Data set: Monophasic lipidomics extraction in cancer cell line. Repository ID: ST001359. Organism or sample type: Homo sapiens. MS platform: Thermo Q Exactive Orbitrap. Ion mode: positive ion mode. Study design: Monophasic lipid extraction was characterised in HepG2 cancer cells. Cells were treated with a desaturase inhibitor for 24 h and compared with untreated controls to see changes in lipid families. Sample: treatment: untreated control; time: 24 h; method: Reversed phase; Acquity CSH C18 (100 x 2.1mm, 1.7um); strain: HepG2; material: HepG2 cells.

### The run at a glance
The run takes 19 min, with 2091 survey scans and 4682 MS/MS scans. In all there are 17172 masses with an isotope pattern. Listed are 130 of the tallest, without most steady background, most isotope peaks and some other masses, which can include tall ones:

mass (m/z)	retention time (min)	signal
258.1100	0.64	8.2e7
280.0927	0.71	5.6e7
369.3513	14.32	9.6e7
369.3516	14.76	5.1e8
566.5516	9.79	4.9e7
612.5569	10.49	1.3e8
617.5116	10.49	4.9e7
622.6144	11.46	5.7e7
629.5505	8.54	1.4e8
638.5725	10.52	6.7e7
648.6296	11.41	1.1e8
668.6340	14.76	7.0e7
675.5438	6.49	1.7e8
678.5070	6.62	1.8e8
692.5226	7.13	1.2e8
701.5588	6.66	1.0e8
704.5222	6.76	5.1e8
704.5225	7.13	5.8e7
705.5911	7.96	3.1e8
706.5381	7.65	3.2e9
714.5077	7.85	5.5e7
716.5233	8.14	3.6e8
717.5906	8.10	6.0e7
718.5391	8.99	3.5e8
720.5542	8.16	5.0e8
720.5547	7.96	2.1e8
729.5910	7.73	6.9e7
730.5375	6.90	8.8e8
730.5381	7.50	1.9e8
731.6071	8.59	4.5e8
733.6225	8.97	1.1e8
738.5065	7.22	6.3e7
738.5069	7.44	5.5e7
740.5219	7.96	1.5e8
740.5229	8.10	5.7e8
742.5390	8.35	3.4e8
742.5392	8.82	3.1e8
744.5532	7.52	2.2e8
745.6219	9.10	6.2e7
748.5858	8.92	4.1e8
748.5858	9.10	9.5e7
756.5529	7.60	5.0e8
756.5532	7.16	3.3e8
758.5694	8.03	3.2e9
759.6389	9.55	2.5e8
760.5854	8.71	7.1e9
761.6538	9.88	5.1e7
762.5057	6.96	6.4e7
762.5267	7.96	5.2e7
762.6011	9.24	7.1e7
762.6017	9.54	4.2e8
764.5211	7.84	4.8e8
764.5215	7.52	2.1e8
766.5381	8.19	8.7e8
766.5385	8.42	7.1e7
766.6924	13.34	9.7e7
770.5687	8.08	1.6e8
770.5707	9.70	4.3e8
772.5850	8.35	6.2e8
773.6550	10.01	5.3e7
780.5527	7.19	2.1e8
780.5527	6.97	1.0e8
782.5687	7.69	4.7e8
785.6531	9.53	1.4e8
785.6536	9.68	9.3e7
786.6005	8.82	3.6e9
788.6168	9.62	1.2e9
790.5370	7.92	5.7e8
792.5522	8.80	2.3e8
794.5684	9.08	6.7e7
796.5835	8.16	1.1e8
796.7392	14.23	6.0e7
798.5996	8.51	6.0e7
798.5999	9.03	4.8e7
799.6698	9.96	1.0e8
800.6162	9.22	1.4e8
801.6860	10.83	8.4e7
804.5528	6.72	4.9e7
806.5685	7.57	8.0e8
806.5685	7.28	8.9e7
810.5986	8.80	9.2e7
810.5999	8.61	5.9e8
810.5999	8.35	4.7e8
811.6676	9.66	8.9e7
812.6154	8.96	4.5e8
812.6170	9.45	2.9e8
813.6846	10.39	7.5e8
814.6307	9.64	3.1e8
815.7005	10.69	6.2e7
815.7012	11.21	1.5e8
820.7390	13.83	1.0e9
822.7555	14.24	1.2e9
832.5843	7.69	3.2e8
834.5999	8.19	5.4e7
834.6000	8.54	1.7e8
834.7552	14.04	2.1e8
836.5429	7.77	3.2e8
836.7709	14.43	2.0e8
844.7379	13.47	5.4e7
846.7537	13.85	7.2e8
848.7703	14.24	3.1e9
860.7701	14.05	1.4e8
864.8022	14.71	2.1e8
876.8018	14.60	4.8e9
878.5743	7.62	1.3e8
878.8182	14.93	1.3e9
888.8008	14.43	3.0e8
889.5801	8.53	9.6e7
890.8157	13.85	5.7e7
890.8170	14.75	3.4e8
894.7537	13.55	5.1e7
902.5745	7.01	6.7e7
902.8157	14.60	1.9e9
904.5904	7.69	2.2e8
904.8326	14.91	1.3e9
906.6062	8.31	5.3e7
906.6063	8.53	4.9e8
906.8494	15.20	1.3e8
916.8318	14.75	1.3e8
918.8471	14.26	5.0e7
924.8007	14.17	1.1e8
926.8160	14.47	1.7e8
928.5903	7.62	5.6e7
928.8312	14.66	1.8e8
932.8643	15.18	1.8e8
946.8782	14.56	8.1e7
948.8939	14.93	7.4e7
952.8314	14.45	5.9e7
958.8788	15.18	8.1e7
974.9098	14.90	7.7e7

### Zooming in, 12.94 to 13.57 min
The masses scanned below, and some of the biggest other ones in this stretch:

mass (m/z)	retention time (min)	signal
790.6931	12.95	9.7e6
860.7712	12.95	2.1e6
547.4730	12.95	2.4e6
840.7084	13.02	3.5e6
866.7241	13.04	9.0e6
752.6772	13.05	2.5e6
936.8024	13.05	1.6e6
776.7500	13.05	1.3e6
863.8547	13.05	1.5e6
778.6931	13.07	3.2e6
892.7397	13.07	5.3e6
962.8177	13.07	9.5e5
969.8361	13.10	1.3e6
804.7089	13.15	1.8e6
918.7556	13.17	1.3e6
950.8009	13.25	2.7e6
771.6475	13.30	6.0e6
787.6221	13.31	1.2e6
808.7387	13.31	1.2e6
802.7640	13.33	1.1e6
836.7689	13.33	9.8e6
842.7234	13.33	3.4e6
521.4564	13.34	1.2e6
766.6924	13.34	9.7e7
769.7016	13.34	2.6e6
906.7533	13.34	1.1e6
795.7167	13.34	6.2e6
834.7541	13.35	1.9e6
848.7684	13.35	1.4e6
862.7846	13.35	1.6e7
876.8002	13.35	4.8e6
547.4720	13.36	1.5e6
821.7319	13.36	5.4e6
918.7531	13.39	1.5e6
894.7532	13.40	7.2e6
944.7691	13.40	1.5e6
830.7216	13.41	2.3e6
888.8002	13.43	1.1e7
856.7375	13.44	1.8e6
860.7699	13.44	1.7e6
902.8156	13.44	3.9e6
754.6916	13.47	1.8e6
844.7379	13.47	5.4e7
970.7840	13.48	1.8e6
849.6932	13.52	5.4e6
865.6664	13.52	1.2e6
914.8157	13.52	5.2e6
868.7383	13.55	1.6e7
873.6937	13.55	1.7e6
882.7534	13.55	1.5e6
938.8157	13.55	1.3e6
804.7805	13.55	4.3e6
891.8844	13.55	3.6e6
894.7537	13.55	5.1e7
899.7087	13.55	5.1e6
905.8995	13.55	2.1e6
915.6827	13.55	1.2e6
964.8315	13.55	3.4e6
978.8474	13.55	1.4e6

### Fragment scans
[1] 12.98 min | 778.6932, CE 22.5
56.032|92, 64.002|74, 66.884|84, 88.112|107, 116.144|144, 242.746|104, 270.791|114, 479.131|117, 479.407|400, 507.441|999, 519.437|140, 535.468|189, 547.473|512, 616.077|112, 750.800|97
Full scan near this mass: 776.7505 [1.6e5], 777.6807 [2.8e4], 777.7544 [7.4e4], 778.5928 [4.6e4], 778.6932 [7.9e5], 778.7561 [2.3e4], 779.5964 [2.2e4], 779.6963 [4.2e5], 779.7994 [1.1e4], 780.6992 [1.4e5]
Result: Ion formula C48H92NO6+; adduct and structure open. Confidence 0.99. Class: Glycerolipids.
Fragment ions: 479.407 C30H55O4+; 507.441 C32H59O4+; 547.473 C35H63O4+

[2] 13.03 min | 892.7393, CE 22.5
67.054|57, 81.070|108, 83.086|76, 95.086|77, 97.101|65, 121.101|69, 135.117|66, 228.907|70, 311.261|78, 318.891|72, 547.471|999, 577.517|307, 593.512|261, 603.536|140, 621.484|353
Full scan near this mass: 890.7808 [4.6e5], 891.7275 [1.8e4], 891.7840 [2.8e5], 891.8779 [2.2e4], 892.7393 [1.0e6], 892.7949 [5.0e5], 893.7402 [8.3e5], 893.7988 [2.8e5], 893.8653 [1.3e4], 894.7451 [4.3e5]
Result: Level 3: TG 54:8 | C57H94O6 | [M+NH4]+.
Fragment ions: 67.054 C5H7+; 81.070 C6H9+; 83.086 C6H11+; 95.086 C7H11+; 97.101 C7H13+; 121.101 C9H13+; 135.117 C10H15+; 547.471 C35H63O4+; 577.517 C37H69O4+; 593.512 C37H69O5+; 603.536 C39H71O4+; 621.484 C41H65O4+

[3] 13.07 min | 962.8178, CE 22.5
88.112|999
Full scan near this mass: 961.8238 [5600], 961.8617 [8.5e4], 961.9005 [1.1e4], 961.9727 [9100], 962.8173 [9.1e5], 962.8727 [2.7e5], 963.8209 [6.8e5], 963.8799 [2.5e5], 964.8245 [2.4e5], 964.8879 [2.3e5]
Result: Ion formula probably C62H108NO6+. Confidence 0.72.

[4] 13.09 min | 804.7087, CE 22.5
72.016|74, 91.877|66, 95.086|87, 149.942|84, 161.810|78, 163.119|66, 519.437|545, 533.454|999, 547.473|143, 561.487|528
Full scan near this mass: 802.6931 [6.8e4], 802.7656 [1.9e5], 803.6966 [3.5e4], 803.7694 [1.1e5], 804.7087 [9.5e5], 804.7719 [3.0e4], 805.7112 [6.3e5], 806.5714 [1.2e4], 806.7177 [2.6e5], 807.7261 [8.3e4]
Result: Level 3: TG 47:3 | C50H90O6 | [M+NH4]+.
Fragment ions: 95.086 C7H11+; 533.454 C34H61O4+; 547.473 C35H63O4+; 561.487 C36H65O4+

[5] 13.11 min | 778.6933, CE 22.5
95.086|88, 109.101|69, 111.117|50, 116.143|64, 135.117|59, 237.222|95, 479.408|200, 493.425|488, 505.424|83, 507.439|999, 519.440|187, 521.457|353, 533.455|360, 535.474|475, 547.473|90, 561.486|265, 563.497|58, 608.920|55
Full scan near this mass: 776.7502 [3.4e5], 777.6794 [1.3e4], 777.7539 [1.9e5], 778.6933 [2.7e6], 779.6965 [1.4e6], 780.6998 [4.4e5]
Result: Level 3: TG 45:2 | C48H88O6 | [M+NH4]+. Sum composition; the individual chains are not resolved.
Fragment ions: 95.086 C7H11+; 109.101 C8H13+; 111.117 C8H15+; 116.143 C7H18N+; 135.117 C10H15+; 237.222 C16H29O+; 479.408 C30H55O4+; 493.425 C31H57O4+; 505.424 C32H57O4+; 507.439 C32H59O4+; 519.440 C33H59O4+; 521.457 C33H61O4+; 533.455 C34H61O4+; 535.474 C34H63O4+; 547.473 C35H63O4+; 561.486 C36H65O4+

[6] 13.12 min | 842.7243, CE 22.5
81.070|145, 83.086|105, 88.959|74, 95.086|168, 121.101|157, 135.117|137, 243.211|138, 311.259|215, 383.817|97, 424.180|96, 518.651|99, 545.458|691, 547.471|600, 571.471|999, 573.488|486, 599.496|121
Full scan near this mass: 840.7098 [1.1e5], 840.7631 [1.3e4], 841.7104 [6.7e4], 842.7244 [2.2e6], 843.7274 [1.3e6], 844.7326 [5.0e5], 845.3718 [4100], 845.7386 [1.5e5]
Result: Lipid: TG 50:5 (C53H92O6, [M+NH4]+).
Fragment ions: 81.070 C6H9+; 83.086 C6H11+; 95.086 C7H11+; 121.101 C9H13+; 135.117 C10H15+; 243.211 C18H27+; 311.259 C19H35O3+; 545.458 C35H61O4+; 547.471 C35H63O4+; 571.471 C37H63O4+; 573.488 C37H65O4+

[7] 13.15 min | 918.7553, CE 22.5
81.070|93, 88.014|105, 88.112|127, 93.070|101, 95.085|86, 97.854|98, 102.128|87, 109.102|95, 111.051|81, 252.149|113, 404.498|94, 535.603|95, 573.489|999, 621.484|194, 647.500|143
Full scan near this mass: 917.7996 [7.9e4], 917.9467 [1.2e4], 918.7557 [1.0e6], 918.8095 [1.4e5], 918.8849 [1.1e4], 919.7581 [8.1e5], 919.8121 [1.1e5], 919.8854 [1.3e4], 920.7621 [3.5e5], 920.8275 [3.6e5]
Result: Ion formula C59H100NO6+; adduct and structure open. Confidence 1.00. Class: Glycerolipids.
Fragment ions: 81.070 C6H9+; 93.070 C7H9+; 95.085 C7H11+; 109.102 C8H13+; 573.489 C37H65O4+; 647.500 C43H67O4+

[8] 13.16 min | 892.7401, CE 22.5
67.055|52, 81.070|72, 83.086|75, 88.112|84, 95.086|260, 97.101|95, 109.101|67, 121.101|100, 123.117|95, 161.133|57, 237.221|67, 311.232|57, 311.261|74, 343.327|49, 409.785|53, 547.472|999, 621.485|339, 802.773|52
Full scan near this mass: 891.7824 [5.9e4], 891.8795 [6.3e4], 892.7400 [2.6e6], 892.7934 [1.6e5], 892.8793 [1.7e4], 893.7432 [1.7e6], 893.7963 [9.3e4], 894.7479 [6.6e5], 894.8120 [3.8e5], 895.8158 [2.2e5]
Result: Lipid: TG 54:8 (C57H94O6, [M+NH4]+). Only the total of carbons and double bonds is known.
Fragment ions: 67.055 C5H7+; 81.070 C6H9+; 83.086 C6H11+; 88.112 C5H14N+; 95.086 C7H11+; 97.101 C7H13+; 109.101 C8H13+; 121.101 C9H13+; 123.117 C9H15+; 161.133 C12H17+; 237.221 C16H29O+; 547.472 C35H63O4+; 621.485 C41H65O4+

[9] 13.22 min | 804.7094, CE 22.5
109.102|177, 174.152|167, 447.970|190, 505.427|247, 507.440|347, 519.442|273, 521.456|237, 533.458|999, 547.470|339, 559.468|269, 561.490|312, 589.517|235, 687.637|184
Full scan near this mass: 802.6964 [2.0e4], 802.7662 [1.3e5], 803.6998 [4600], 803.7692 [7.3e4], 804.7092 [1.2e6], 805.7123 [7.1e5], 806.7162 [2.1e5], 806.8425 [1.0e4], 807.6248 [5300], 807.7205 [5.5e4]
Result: [M+NH4]+ of TG 47:3, C50H90O6 (rule-based lipid annotation).
Fragment ions: 109.102 C8H13+; 505.427 C32H57O4+; 507.440 C32H59O4+; 519.442 C33H59O4+; 521.456 C33H61O4+; 533.458 C34H61O4+; 547.470 C35H63O4+; 561.490 C36H65O4+; 589.517 C38H69O4+

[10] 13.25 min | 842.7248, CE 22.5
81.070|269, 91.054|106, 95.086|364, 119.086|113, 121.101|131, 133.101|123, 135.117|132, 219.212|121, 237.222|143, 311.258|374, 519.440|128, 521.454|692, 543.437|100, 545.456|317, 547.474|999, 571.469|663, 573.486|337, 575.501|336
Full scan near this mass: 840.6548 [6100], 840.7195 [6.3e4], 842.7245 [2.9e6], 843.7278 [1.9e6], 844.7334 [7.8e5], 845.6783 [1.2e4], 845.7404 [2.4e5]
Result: Level 3: TG 50:5 | C53H92O6 | [M+NH4]+. Sum composition; the individual chains are not resolved.
Fragment ions: 81.070 C6H9+; 91.054 C7H7+; 95.086 C7H11+; 119.086 C9H11+; 121.101 C9H13+; 133.101 C10H13+; 135.117 C10H15+; 237.222 C16H29O+; 311.258 C19H35O3+; 519.440 C33H59O4+; 521.454 C33H61O4+; 545.456 C35H61O4+; 547.474 C35H63O4+; 571.469 C37H63O4+; 573.486 C37H65O4+; 575.501 C37H67O4+

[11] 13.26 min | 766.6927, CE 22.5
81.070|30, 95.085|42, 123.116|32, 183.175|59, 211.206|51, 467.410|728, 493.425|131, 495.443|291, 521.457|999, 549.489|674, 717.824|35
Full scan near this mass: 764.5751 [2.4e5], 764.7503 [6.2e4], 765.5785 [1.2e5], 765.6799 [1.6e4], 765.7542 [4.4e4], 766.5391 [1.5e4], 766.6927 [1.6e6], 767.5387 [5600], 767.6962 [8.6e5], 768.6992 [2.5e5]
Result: Lipid: TG 44:1 (C47H88O6, [M+NH4]+). Only the total of carbons and double bonds is known.
Fragment ions: 95.085 C7H11+; 183.175 C12H23O+; 211.206 C14H27O+; 467.410 C29H55O4+; 493.425 C31H57O4+; 495.443 C31H59O4+; 521.457 C33H61O4+; 549.489 C35H65O4+

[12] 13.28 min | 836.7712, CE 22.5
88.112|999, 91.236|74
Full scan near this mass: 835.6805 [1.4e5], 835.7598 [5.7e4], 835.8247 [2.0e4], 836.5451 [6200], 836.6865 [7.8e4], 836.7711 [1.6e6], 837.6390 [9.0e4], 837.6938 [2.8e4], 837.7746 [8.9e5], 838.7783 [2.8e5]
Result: Ion formula probably C52H102NO6+. A better scan would help confirm this. Confidence 0.86.

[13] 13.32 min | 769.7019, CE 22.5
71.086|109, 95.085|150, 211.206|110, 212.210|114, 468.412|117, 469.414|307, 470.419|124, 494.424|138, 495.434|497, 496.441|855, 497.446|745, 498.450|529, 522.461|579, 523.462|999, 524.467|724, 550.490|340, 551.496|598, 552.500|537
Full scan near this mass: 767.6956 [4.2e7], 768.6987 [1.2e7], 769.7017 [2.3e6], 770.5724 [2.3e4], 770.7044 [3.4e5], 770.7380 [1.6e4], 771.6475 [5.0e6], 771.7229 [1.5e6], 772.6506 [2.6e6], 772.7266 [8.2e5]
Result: Fragments with one fitting formula: 95.085 C7H11+, 71.086 C5H11+. Formula: undetermined. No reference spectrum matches.

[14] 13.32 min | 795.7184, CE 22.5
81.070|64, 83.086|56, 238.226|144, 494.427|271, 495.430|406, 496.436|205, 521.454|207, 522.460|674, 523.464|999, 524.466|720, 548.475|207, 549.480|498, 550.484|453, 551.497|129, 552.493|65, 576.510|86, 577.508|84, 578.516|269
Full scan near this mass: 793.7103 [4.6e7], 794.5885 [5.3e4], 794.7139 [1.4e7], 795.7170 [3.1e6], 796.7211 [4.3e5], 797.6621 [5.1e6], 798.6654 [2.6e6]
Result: Ion formula probably C48H95N2O6+. A better scan would help confirm this.

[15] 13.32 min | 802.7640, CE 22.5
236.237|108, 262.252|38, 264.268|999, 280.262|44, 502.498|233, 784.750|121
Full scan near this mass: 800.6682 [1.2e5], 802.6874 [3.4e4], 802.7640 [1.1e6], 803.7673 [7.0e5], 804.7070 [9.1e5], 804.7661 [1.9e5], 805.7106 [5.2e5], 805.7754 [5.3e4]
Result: Ion C52H100NO4+, likely [M+H]+ of C52H99NO4; structure open. Confidence 0.88. Class: Fatty Acyls.
Fragment ions: 236.237 C16H30N+; 264.268 C18H34N+; 280.262 C18H34NO+; 502.498 C34H64NO+; 784.750 C52H98NO3+ (loss of H2O)
Candidates for C52H99NO4 [M+H]+, with the chance of each: 0.45 CCCCCCCCC=CCCCCCCCC(=O)OCC(NC(=O)CCCCCCCCCCCCCCC)C(O)C=CCCCCCCCCCCCCC; 0.07 CCCCCCCCC=CCCCCCCCC(=O)NC(COC(=O)CCCCCCCCCCCCCCC)C(O)C=CCCCCCCCCCCCCC; 0.48 not listed

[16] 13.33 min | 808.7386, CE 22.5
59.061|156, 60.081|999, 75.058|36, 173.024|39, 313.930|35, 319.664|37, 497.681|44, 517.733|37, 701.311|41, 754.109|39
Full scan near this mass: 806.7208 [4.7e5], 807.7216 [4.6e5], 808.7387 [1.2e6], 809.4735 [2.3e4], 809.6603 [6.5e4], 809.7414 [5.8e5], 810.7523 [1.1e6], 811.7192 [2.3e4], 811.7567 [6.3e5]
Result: Ion formula probably C50H98NO6+. Confidence 0.84.
Fragment ions: 60.081 C3H10N+

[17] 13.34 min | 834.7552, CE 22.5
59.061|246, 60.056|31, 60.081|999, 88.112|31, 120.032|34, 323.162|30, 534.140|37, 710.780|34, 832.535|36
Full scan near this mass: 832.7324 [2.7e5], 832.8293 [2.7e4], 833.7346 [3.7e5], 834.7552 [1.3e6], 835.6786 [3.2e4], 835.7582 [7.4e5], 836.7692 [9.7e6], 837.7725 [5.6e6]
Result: Ion formula probably C52H100NO6+. A better scan would help confirm this. Confidence 0.75.

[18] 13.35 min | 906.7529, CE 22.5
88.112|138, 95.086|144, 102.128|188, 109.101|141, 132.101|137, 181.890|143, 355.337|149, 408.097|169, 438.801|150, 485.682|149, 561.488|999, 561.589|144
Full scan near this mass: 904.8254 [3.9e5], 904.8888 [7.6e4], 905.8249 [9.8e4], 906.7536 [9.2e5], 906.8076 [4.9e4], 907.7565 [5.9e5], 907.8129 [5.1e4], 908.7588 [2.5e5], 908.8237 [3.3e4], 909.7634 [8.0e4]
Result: Ion C58H100NO6+, likely [M+NH4]+ of C58H96O6; structure open. Confidence 0.96. Class: Glycerolipids.
Fragment ions: 95.086 C7H11+; 109.101 C8H13+; 355.337 C26H43+; 561.488 C36H65O4+

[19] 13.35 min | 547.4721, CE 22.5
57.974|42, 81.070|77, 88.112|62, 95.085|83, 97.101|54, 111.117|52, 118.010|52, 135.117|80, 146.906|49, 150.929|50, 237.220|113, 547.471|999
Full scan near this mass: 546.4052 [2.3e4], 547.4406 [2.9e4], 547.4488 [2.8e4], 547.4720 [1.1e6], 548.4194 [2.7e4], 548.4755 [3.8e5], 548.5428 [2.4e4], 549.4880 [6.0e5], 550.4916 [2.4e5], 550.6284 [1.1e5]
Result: Ion formula probably C35H63O4+. A better scan would help confirm this. Confidence 0.81.
Fragment ions: 81.070 C6H9+; 95.085 C7H11+; 97.101 C7H13+; 111.117 C8H15+; 135.117 C10H15+; 237.220 C16H29O+; 547.471 precursor

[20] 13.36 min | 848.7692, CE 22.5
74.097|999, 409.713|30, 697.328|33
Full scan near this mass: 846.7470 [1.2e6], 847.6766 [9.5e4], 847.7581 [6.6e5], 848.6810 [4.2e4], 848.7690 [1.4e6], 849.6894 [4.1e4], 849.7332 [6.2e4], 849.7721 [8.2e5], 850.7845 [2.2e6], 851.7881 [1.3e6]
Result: Ion formula probably C53H102NO6+. Confidence 0.74.

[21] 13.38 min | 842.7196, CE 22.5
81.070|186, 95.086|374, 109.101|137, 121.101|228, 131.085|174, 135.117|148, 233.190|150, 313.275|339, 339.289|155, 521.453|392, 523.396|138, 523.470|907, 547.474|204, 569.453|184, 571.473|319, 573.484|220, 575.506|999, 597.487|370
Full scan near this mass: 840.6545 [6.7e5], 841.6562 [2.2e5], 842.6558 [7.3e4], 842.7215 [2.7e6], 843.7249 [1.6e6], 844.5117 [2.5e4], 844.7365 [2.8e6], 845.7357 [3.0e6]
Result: [M+NH4]+ of TG 50:5, C53H92O6 (rule-based lipid annotation).
Fragment ions: 81.070 C6H9+; 95.086 C7H11+; 109.101 C8H13+; 121.101 C9H13+; 131.085 C10H11+; 135.117 C10H15+; 233.190 C16H25O+; 313.275 C19H37O3+; 339.289 C21H39O3+; 523.396 C31H55O6+; 523.470 C33H63O4+; 547.474 C35H63O4+; 569.453 C37H61O4+; 571.473 C37H63O4+; 573.484 C37H65O4+; 575.506 C37H67O4+; 597.487 C39H65O4+

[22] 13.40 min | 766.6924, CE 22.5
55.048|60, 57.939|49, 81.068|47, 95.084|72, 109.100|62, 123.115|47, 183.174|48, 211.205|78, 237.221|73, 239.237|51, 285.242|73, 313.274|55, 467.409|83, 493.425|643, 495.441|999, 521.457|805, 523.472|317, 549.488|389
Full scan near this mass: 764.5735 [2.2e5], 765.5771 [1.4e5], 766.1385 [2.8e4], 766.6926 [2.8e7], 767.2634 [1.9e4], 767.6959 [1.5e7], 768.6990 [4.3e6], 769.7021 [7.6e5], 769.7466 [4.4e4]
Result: Lipid: TG 44:1 (C47H88O6, [M+NH4]+).
Fragment ions: 183.174 C12H23O+; 211.205 C14H27O+; 237.221 C16H29O+; 239.237 C16H31O+; 285.242 C17H33O3+; 313.274 C19H37O3+; 467.409 C29H55O4+; 493.425 C31H57O4+; 495.441 C31H59O4+; 521.457 C33H61O4+; 523.472 C33H63O4+; 549.488 C35H65O4+

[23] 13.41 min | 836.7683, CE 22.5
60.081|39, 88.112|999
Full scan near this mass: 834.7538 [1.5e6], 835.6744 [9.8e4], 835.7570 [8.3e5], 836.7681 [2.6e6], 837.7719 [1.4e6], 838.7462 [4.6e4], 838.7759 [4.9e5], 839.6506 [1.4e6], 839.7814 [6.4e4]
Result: Ion formula probably C52H102NO6+. Confidence 0.83. Class: Glycerolipids.

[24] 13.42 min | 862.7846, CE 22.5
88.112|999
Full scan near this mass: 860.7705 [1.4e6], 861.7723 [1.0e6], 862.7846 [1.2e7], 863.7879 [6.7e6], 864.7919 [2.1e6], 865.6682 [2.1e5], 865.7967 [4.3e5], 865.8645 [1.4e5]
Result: Ion formula probably C54H104NO6+. A better scan would help confirm this. Confidence 0.72.
Fragment ions: 88.112 C5H14N+

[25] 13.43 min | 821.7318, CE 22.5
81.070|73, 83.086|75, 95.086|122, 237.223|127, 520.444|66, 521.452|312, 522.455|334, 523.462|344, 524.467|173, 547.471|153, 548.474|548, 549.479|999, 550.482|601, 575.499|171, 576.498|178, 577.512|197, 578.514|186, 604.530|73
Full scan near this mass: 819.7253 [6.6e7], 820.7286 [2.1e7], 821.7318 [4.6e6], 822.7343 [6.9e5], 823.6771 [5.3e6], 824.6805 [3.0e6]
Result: Ion formula probably C50H97N2O6+. This ion alone may not settle the call. Confidence 0.89.
Fragment ions: 81.070 C6H9+; 83.086 C6H11+; 95.086 C7H11+; 237.223 C16H29O+; 521.452 C28H61N2O6+; 522.455 C32H60NO4+; 524.467 C32H62NO4+; 550.482 C34H64NO4+; 575.499 C32H67N2O6+; 576.498 C36H66NO4+; 577.512 C32H69N2O6+; 578.514 C36H68NO4+; 604.530 C38H70NO4+

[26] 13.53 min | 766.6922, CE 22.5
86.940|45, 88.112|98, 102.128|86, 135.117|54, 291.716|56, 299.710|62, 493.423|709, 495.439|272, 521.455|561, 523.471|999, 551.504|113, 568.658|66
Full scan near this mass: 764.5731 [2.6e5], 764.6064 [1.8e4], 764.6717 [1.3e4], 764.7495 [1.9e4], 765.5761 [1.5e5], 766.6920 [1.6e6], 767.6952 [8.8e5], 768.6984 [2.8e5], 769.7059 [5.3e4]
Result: Level 3: TG 44:1 | C47H88O6 | [M+NH4]+.
Fragment ions: 88.112 C5H14N+; 102.128 C6H16N+; 135.117 C10H15+; 493.423 C31H57O4+; 495.439 C31H59O4+; 521.455 C33H61O4+; 523.471 C33H63O4+; 551.504 C35H67O4+

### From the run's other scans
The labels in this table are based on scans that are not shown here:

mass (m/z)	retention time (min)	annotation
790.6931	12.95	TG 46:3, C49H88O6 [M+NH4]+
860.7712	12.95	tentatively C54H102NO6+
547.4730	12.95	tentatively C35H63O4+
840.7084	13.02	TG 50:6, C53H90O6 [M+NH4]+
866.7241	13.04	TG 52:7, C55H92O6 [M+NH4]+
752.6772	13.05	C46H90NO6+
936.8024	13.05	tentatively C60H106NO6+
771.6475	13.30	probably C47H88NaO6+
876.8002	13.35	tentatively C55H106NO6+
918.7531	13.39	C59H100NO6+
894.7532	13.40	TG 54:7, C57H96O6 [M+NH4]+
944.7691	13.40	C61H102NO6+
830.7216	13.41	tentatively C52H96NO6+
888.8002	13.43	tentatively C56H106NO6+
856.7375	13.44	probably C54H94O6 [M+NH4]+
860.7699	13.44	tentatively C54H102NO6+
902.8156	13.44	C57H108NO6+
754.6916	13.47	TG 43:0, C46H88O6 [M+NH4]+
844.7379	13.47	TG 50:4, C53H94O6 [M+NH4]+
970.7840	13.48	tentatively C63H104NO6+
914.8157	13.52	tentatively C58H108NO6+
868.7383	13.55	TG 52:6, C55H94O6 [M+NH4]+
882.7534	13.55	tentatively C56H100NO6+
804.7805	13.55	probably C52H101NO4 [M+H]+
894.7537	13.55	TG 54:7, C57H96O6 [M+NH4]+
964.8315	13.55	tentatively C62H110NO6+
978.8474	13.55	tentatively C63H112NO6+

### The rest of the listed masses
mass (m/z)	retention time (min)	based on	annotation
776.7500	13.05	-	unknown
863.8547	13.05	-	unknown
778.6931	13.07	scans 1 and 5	TG 45:2, C48H88O6 [M+NH4]+
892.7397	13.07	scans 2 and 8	TG 54:8, C57H94O6 [M+NH4]+
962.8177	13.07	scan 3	tentatively C62H108NO6+
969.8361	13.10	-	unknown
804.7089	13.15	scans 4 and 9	TG 47:3, C50H90O6 [M+NH4]+
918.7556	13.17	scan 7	C59H100NO6+
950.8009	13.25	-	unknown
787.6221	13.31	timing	probably [M+K]+ of the molecule that gives 766.6924 (TG 44:1)
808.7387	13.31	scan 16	tentatively C50H98NO6+
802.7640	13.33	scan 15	probably C52H99NO4 [M+H]+
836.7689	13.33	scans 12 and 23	tentatively C52H102NO6+
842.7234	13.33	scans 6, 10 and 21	TG 50:5, C53H92O6 [M+NH4]+
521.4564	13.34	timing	probably an in-source fragment of the molecule that gives 766.6924 (TG 44:1)
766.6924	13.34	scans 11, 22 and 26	TG 44:1, C47H88O6 [M+NH4]+
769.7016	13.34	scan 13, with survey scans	probably an isotope peak of 766.6924
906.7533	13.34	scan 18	probably C58H96O6 [M+NH4]+
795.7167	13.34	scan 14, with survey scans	probably an isotope peak of 792.7076, and not the ion that its scan alone suggests
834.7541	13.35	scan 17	tentatively C52H100NO6+
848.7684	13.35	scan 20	tentatively C53H102NO6+
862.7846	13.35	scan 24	tentatively C54H104NO6+
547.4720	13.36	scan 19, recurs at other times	tentatively C35H63O4+ (perhaps background, or a peak's tail)
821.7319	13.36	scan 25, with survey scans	probably an isotope peak of 818.7225, and not the ion that its scan alone suggests
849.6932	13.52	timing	probably [M+Na]+ of the molecule that gives 844.7379 (TG 50:4)
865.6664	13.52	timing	probably [M+K]+ of the molecule that gives 844.7379 (TG 50:4)
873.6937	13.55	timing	probably [M+Na]+ of the molecule that gives 868.7383 (TG 52:6)
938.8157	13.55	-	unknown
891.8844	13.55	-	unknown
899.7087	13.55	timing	probably [M+Na]+ of the molecule that gives 894.7537 (TG 54:7)
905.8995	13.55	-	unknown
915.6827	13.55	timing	probably [M+K]+ of the molecule that gives 894.7537 (TG 54:7)

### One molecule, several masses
- At 13.34 min, 3 masses probably come from one molecule, TG 44:1 (C47H88O6): 766.6924 [M+NH4]+, 787.6221 [M+K]+ and 521.4564 fragment.
- At 13.47 min, 3 masses probably come from one molecule, TG 50:4 (C53H94O6): 844.7379 [M+NH4]+, 849.6932 [M+Na]+ and 865.6664 [M+K]+.
- At 13.55 min, 2 masses probably come from one molecule, TG 52:6 (C55H94O6): 868.7383 [M+NH4]+ and 873.6937 [M+Na]+.
- At 13.55 min, 3 masses probably come from one molecule, TG 54:7 (C57H96O6): 894.7537 [M+NH4]+, 899.7087 [M+Na]+ and 915.6827 [M+K]+.